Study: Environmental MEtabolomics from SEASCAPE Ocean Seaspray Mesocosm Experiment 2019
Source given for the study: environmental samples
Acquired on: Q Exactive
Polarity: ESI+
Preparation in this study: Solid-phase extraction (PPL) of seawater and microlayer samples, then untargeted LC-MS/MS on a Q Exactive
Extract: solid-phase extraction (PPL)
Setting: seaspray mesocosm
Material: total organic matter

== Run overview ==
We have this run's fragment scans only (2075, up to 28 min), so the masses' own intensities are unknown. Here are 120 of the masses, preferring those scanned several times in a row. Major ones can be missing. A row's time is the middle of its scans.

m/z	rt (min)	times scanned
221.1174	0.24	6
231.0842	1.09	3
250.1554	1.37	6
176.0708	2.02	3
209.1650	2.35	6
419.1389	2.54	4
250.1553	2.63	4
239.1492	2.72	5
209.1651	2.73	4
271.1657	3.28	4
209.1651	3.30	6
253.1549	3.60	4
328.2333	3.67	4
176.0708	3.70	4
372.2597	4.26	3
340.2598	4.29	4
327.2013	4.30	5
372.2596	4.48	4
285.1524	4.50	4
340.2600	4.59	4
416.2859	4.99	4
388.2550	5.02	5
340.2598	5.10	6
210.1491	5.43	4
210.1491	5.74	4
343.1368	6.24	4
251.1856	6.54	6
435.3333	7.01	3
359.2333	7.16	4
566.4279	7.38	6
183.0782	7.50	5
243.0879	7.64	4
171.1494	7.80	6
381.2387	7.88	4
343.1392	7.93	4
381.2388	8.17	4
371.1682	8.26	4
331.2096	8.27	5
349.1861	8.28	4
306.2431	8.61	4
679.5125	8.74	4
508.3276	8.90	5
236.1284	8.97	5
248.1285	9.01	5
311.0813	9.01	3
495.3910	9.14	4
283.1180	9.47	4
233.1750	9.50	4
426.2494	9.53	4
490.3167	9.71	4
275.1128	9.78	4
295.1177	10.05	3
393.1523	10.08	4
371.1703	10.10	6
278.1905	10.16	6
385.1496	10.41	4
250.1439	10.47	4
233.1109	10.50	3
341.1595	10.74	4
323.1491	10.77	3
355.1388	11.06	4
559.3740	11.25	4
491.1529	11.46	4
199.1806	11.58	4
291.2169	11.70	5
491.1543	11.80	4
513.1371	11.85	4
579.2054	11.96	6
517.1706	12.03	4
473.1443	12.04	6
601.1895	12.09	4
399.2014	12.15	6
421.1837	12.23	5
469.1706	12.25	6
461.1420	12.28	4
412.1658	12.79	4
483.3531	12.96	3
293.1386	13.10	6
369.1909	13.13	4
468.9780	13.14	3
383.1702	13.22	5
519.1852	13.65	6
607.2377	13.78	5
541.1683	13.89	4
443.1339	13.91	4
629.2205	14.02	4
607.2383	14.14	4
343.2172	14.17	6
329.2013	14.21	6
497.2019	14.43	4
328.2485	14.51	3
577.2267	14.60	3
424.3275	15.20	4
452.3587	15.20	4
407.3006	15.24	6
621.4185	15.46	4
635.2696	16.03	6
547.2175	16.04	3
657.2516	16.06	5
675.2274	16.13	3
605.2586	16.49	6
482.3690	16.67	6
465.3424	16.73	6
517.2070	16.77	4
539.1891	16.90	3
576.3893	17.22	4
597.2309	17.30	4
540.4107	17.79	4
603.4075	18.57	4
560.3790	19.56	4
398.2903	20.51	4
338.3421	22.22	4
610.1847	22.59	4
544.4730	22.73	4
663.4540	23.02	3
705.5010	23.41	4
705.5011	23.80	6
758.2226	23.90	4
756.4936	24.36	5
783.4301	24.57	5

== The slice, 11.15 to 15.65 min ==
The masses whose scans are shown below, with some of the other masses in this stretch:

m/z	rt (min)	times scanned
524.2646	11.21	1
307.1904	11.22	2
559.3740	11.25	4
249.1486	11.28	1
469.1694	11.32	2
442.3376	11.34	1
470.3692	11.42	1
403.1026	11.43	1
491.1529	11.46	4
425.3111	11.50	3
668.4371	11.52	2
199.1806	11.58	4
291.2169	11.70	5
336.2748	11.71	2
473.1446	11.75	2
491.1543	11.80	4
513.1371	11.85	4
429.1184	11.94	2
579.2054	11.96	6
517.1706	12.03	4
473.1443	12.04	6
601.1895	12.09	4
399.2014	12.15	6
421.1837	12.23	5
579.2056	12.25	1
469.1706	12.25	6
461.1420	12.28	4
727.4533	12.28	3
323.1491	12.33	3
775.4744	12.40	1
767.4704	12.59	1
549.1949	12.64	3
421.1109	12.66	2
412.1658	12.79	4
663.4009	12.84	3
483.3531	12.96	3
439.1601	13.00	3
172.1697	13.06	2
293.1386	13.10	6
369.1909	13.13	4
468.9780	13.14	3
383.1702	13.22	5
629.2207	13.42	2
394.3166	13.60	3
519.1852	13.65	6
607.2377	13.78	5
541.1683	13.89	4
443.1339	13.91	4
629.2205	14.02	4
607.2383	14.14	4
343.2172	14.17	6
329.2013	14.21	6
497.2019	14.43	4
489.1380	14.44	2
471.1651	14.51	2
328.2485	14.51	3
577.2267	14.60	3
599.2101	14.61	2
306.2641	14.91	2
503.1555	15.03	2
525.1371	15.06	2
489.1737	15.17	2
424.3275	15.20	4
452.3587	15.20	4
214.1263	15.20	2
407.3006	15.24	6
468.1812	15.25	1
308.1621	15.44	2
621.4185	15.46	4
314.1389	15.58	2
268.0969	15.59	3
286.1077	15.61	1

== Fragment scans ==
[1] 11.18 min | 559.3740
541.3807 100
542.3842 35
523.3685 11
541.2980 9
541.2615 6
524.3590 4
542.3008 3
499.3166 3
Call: Best ion formula, uncertain: C32H51N2O6+. This scan alone may not settle the call.

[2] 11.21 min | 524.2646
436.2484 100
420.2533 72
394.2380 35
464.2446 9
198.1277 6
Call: Fragments: 464.2446 C28H34NO5+, 436.2484 C27H34NO4+, 420.2533 C27H34NO3+, 394.2380 C25H32NO3+, 198.1277 C14H16N+. Best ion formula, uncertain: C30H38NO7+. Estimated probability 0.69.

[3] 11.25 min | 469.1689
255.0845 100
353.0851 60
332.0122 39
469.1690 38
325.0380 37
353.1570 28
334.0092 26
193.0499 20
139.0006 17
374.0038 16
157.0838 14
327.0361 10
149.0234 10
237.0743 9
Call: Fragments: 353.1570 C16H26NaO7+, 353.0851 C14H18NaO9+, 255.0845 C10H16NaO6+. Best ion formula, uncertain: C20H30NaO11+. Estimated probability 0.65.

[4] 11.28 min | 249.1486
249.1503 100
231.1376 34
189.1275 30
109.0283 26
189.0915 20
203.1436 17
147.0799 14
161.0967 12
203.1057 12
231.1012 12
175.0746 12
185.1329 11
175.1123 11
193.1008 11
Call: Candidate ion formulas, none certain: C15H21O3+ 0.95. Mass differences fit H2O to 231.1376, CH2O2 to 203.1436, C2H6O to 203.1057, C2H4O2 to 189.1275. Low-mass fragments fit 109.0283 C6H5O2+.

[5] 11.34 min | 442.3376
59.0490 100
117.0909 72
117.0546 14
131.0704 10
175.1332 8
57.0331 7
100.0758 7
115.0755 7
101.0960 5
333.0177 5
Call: Fragments: 117.0909 C6H13O2+, 117.0546 C5H9O3+, 59.0490 C3H7O+. Likely PPG (7), CC(O)COC(C)COC(C)COC(C)COC(C)COC(C)COC(C)CO (C21H44O8, [M+NH4]+). Estimated probability 0.84. Class: Organooxygen compounds.
Structure candidates for C21H44O8 [M+NH4]+, most likely first:
PPG (7), CC(O)COC(C)COC(C)COC(C)COC(C)COC(C)COC(C)CO (0.84)
CC(O)COCC(C)OCC(C)OCC(C)OCC(C)OCC(C)OCC(C)O (0.03)
something else (0.13)

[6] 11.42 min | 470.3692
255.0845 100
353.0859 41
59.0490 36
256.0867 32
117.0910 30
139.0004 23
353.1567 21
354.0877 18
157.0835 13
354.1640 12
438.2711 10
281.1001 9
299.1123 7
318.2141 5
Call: The ion is C23H52NO8+. This scan alone may not settle the call.

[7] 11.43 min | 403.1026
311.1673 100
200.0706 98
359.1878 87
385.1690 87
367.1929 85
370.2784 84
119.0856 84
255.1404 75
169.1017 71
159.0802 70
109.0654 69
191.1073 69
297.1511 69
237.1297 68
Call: Best ion formula, uncertain: C20H19O9+. This scan alone may not settle the call.

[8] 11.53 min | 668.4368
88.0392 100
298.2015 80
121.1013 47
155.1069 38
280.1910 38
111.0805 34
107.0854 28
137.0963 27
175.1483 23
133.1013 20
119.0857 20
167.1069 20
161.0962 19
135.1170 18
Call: Assigned ions: 298.2015 C16H28NO4+, 280.1910 C16H26NO3+, 155.1069 C9H15O2+, 121.1013 C9H13+, 111.0805 C7H11O+, 88.0392 C3H6NO2+. Best ion formula, uncertain: C36H62NO10+. Estimated probability 0.85.

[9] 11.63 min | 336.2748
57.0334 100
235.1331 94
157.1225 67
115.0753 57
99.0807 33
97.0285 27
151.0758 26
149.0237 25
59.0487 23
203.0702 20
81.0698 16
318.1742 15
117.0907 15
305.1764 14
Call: Peaks explained: 157.1225 C9H17O2+, 115.0753 C6H11O2+, 99.0807 C6H11O+, 57.0334 C3H5O+. Ion C17H38NO5+, likely [M+NH4]+ of C17H34O5; structure open. Estimated probability 0.80.

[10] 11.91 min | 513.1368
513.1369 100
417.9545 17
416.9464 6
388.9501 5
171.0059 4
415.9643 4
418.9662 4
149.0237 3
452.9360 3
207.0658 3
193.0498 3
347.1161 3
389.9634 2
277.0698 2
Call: Fragment formulas: 277.0698 C14H13O6+, 207.0658 C11H11O4+, 193.0498 C10H9O4+, 149.0237 C8H5O3+. Best ion formula, uncertain: C24H26NaO11+.

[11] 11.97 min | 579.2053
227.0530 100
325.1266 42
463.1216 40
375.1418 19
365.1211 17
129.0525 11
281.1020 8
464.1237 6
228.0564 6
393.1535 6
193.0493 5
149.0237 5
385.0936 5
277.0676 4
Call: Ion C26H36NaO13+, likely [M+Na]+ of C26H36O13; structure open. This scan alone may not settle the call. Estimated probability 0.88.

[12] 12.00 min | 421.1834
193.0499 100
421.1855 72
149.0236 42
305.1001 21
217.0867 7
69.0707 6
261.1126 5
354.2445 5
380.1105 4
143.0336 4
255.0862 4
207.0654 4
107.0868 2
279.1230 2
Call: Assigned ions: 305.1001 C14H18NaO6+, 261.1126 C15H17O4+, 217.0867 C13H13O3+, 193.0499 C10H9O4+, 149.0236 C8H5O3+, 69.0707 C5H9+. Ion C20H30NaO8+, likely [M+Na]+ of C20H30O8; structure open. Estimated probability 0.83. Class: Benzene and substituted derivatives.
Structure candidates for C20H30O8 [M+Na]+, most likely first:
bis[2-(2-ethoxyethoxy)ethyl] benzene-1,2-dicarboxylate, CCOCCOCCOC(=O)c1ccccc1C(=O)OCCOCCOCC (0.16)
bis[2-(2-ethoxyethoxy)ethyl] benzene-1,3-dicarboxylate, CCOCCOCCOC(=O)c1cccc(C(=O)OCCOCCOCC)c1 (0.09)
bis[2-(2-ethoxyethoxy)ethyl] benzene-1,4-dicarboxylate, CCOCCOCCOC(=O)c1ccc(C(=O)OCCOCCOCC)cc1 (0.08)
bis[1-(1-ethoxyethoxy)ethyl] benzene-1,4-dicarboxylate, CCOC(C)OC(C)OC(=O)c1ccc(C(=O)OC(C)OC(C)OCC)cc1 (0.05)
bis[2,2-bis(hydroxymethyl)butyl] benzene-1,4-dicarboxylate, CCC(CO)(CO)COC(=O)c1ccc(C(=O)OCC(CC)(CO)CO)cc1 (0.04)
something else (0.58)

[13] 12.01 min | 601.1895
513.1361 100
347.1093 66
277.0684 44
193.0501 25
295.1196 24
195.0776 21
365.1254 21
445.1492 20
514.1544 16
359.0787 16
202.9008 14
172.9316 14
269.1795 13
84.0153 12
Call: Ion C28H34NaO13+, likely [M+Na]+ of C28H34O13; structure open. Estimated probability 0.89.
Structure candidates for C28H34O13 [M+Na]+, most likely first:
O=C(OCCOCCO)c1ccccc1C(=O)OCCOCCOC(=O)c1ccccc1C(=O)OCCOCCO (0.28)
O=C(OCCOCCO)c1ccc(C(=O)OCCOCCOC(=O)c2ccc(C(=O)OCCOCCO)cc2)cc1 (in silico) (0.13)
something else (0.59)

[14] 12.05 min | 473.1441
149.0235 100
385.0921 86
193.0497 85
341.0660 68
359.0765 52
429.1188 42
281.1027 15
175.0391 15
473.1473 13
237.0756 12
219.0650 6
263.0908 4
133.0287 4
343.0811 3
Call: Assigned ions: 385.0921 C20H17O8+, 149.0235 C8H5O3+. [M+H]+ of C24H24O10; a weak lead is O=C1OCCOCCOC(=O)c2cccc(c2)C(=O)OCCOCCOC(=O)c2cccc1c2 or something close to it. Estimated probability 0.52. Class: Carboxylic acids and derivatives.

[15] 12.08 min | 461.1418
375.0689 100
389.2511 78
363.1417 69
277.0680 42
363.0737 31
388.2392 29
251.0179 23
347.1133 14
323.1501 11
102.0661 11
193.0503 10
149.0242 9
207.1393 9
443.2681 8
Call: Low-mass fragments fit 102.0661 C3H8N3O+.

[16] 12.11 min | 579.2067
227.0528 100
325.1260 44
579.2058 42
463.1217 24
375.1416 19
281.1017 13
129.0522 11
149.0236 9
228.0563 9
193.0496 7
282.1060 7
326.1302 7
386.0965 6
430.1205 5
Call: Ion C26H36NaO13+, likely [M+Na]+ of C26H36O13; structure open. This scan alone may not settle the call. Estimated probability 0.74.

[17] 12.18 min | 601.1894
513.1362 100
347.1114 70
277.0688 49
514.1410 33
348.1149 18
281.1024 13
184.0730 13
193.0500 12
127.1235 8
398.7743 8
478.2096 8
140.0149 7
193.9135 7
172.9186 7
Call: Ion C28H34NaO13+, likely [M+Na]+ of C28H34O13; structure open. This scan alone may not settle the call. Estimated probability 0.90.
Structure candidates for C28H34O13 [M+Na]+, most likely first:
O=C(OCCOCCO)c1ccccc1C(=O)OCCOCCOC(=O)c1ccccc1C(=O)OCCOCCO (0.20)
O=C(OCCOCCO)c1ccc(C(=O)OCCOCCOC(=O)c2ccc(C(=O)OCCOCCO)cc2)cc1 (in silico) (0.12)
O=C(OCCOCCO)c1cccc(C(=O)OCCOCCOC(=O)c2cccc(C(=O)OCCOCCO)c2)c1 (in silico) (0.03)
something else (0.65)

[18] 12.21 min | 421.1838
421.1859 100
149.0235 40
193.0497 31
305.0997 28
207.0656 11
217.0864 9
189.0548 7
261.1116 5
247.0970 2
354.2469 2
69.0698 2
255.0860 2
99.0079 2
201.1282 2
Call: Peaks explained: 305.0997 C14H18NaO6+, 207.0656 C11H11O4+, 193.0497 C10H9O4+, 149.0235 C8H5O3+. Ion C20H30NaO8+, likely [M+Na]+ of C20H30O8; structure open. Estimated probability 0.82.
Structure candidates for C20H30O8 [M+Na]+, most likely first:
bis[2-(2-ethoxyethoxy)ethyl] benzene-1,2-dicarboxylate, CCOCCOCCOC(=O)c1ccccc1C(=O)OCCOCCOCC (0.16)
bis[2-(2-ethoxyethoxy)ethyl] benzene-1,3-dicarboxylate, CCOCCOCCOC(=O)c1cccc(C(=O)OCCOCCOCC)c1 (0.09)
bis[2-(2-ethoxyethoxy)ethyl] benzene-1,4-dicarboxylate, CCOCCOCCOC(=O)c1ccc(C(=O)OCCOCCOCC)cc1 (0.08)
bis[1-(1-ethoxyethoxy)ethyl] benzene-1,4-dicarboxylate, CCOC(C)OC(C)OC(=O)c1ccc(C(=O)OC(C)OC(C)OCC)cc1 (0.05)
bis[2,2-bis(hydroxymethyl)butyl] benzene-1,4-dicarboxylate, CCC(CO)(CO)COC(=O)c1ccc(C(=O)OCC(CC)(CO)CO)cc1 (0.04)
something else (0.58)

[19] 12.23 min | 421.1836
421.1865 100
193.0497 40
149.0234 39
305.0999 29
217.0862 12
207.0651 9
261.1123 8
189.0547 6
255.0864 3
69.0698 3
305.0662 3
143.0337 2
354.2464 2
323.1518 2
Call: Candidate ion formulas, none certain: C20H30NaO8+ 0.32. Low-mass fragments fit 143.0337 C6H7O4+, 69.0698 C5H9+.

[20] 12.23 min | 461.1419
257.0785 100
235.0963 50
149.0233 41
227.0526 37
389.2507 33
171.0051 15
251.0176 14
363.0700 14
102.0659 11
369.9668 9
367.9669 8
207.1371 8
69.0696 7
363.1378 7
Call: Low-mass fragments fit 102.0659 C3H8N3O+, 69.0696 C5H9+.

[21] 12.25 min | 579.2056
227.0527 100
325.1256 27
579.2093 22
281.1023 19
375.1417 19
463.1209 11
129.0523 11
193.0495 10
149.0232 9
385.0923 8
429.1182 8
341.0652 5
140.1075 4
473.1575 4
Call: Ion C26H36NaO13+, likely [M+Na]+ of C26H36O13; structure open. This scan alone may not settle the call. Estimated probability 0.83.

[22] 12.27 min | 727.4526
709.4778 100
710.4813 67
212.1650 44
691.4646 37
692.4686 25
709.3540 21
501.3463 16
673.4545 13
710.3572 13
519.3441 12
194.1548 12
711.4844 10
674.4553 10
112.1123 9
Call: Best ion formula, uncertain: C41H63N2O9+. This scan alone may not settle the call.

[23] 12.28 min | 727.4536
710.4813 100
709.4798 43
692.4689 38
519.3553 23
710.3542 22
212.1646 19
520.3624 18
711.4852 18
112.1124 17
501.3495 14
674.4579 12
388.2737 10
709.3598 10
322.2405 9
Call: Best ion formula, uncertain: C41H63N2O9+. This scan alone may not settle the call. Much of the strong signal is not assigned to this ion.

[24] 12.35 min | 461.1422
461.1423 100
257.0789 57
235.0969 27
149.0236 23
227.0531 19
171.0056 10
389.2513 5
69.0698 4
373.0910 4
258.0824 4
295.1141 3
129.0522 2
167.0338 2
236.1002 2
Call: Assigned product ions: 257.0789 C13H14NaO4+, 235.0969 C13H15O4+, 149.0236 C8H5O3+. Ion C21H26NaO10+, likely [M+Na]+ of C21H26O10; structure open. Estimated probability 0.86.

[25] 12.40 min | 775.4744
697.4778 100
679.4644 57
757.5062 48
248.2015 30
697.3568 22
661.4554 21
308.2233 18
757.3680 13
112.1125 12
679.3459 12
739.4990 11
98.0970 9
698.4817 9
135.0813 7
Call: Mass differences fit HCl to 739.4990. Low-mass fragments fit 112.1125 C7H14N+, 98.0970 C6H12N+.

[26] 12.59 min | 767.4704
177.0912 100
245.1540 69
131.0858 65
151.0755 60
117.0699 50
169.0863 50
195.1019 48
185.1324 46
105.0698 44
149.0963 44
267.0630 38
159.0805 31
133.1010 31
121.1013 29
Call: Low-mass fragments fit 169.0863 C9H13O3+, 151.0755 C9H11O2+, 131.0858 C10H11+, 117.0699 C9H9+, 105.0698 C8H9+.

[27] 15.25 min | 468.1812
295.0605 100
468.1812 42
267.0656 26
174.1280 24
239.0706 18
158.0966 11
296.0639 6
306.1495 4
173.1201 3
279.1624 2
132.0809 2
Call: Fragments: 306.1495 C20H20NO2+, 295.0605 C17H11O5+, 267.0656 C16H11O4+, 239.0706 C15H11O3+, 174.1280 C12H16N+, 158.0966 C11H12N+. Ion C29H26NO5+, likely [M+H]+ of C29H25NO5; structure open. Estimated probability 0.83.

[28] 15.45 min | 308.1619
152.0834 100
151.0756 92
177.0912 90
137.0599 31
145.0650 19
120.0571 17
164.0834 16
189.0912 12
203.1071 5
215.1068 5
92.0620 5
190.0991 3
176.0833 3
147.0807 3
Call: Low-mass fragments fit 151.0756 C9H11O2+, 137.0599 C8H9O2+.

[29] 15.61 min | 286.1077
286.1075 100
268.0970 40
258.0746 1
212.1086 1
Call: Ion C16H16NO4+, likely [M+H]+ of C16H15NO4; structure open. Estimated probability 0.86.
Structure candidates for C16H15NO4 [M+H]+, most likely first:
Coumarin 343, O=C(O)c1cc2cc3c4c(c2oc1=O)CCCN4CCC3 (0.29)
something else (0.71)

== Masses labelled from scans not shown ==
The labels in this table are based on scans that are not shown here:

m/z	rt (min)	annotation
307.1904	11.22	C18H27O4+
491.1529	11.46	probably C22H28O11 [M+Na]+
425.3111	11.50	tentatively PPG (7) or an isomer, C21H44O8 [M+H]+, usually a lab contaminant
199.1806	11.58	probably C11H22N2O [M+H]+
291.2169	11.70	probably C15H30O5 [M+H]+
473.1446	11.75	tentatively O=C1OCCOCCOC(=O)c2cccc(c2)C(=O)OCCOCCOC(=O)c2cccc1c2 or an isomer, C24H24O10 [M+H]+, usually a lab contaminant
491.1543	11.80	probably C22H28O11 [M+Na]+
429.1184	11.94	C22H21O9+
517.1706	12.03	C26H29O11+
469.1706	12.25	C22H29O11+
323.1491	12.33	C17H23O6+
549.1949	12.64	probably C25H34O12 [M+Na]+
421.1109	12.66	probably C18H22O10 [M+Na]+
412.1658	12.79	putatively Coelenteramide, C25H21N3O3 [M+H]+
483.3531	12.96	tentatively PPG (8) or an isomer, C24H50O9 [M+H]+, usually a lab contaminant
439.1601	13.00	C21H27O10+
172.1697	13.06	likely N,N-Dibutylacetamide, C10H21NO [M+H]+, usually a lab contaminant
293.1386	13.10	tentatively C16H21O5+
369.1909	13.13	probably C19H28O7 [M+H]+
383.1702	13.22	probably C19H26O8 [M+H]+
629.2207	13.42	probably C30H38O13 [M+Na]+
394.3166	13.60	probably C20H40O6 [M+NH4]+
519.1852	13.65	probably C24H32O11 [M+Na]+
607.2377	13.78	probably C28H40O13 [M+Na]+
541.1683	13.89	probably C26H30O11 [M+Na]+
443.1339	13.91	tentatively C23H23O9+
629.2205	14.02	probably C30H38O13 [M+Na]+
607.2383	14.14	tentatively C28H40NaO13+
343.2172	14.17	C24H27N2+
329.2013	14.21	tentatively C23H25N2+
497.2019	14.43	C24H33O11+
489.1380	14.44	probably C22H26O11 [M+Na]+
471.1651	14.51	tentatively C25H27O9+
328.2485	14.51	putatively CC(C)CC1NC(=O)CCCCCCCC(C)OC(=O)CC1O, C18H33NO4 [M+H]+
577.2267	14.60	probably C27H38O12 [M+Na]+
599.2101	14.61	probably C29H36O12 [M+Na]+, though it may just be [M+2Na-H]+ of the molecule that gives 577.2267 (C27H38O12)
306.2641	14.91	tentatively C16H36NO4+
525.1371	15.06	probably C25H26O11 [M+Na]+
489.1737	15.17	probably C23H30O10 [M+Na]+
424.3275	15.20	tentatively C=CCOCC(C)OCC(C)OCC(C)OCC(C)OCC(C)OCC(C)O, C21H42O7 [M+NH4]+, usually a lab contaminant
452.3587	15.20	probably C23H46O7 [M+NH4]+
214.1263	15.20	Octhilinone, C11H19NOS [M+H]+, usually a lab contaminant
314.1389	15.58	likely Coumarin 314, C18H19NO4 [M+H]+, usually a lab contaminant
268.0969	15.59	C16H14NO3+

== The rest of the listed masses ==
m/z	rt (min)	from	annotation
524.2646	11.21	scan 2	tentatively C30H38NO7+
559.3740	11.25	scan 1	tentatively C32H51N2O6+
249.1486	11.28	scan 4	not assigned
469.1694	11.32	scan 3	tentatively C20H30NaO11+
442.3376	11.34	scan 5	likely PPG (7), C21H44O8 [M+NH4]+, usually a lab contaminant
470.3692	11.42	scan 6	probably C23H52NO8+
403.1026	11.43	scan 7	tentatively C20H19O9+
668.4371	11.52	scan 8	tentatively C36H62NO10+
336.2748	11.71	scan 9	probably C17H34O5 [M+NH4]+
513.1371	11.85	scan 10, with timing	tentatively C24H26NaO11+, though it may just be [M+2Na-H]+ of the molecule that gives 491.1543 (C22H28O11)
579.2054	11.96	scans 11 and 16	probably C26H36O13 [M+Na]+
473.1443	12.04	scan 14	tentatively O=C1OCCOCCOC(=O)c2cccc(c2)C(=O)OCCOCCOC(=O)c2cccc1c2 or an isomer, C24H24O10 [M+H]+, usually a lab contaminant
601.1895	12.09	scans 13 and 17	probably C28H34O13 [M+Na]+
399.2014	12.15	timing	probably [M+H]+ of the molecule that gives 421.1837 (C20H30O8)
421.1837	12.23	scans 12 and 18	probably C20H30O8 [M+Na]+
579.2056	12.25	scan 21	probably C26H36O13 [M+Na]+
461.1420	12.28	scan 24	probably C21H26O10 [M+Na]+
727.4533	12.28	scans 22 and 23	tentatively C41H63N2O9+
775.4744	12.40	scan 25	not assigned
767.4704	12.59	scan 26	not assigned
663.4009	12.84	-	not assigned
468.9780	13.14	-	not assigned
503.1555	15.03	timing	probably [M+H]+ of the molecule that gives 525.1371 (C25H26O11)
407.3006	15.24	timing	probably [M+H]+ of the molecule that gives 424.3275 (tentatively C=CCOCC(C)OCC(C)OCC(C)OCC(C)OCC(C)OCC(C)O), usually a lab contaminant
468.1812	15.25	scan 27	probably C29H25NO5 [M+H]+
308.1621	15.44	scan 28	not assigned
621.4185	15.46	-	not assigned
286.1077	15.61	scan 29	probably C16H15NO4 [M+H]+

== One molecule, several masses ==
- At 12.23 min, 2 masses probably come from one molecule, C20H30O8: 421.1837 [M+Na]+ and 399.2014 [M+H]+.
- At 15.06 min, 2 masses probably come from one molecule, C25H26O11: 525.1371 [M+Na]+ and 503.1555 [M+H]+.
- At 15.20 min, 2 masses probably come from one molecule, tentatively C=CCOCC(C)OCC(C)OCC(C)OCC(C)OCC(C)OCC(C)O (C21H42O7), usually a lab contaminant: 424.3275 [M+NH4]+ and 407.3006 [M+H]+.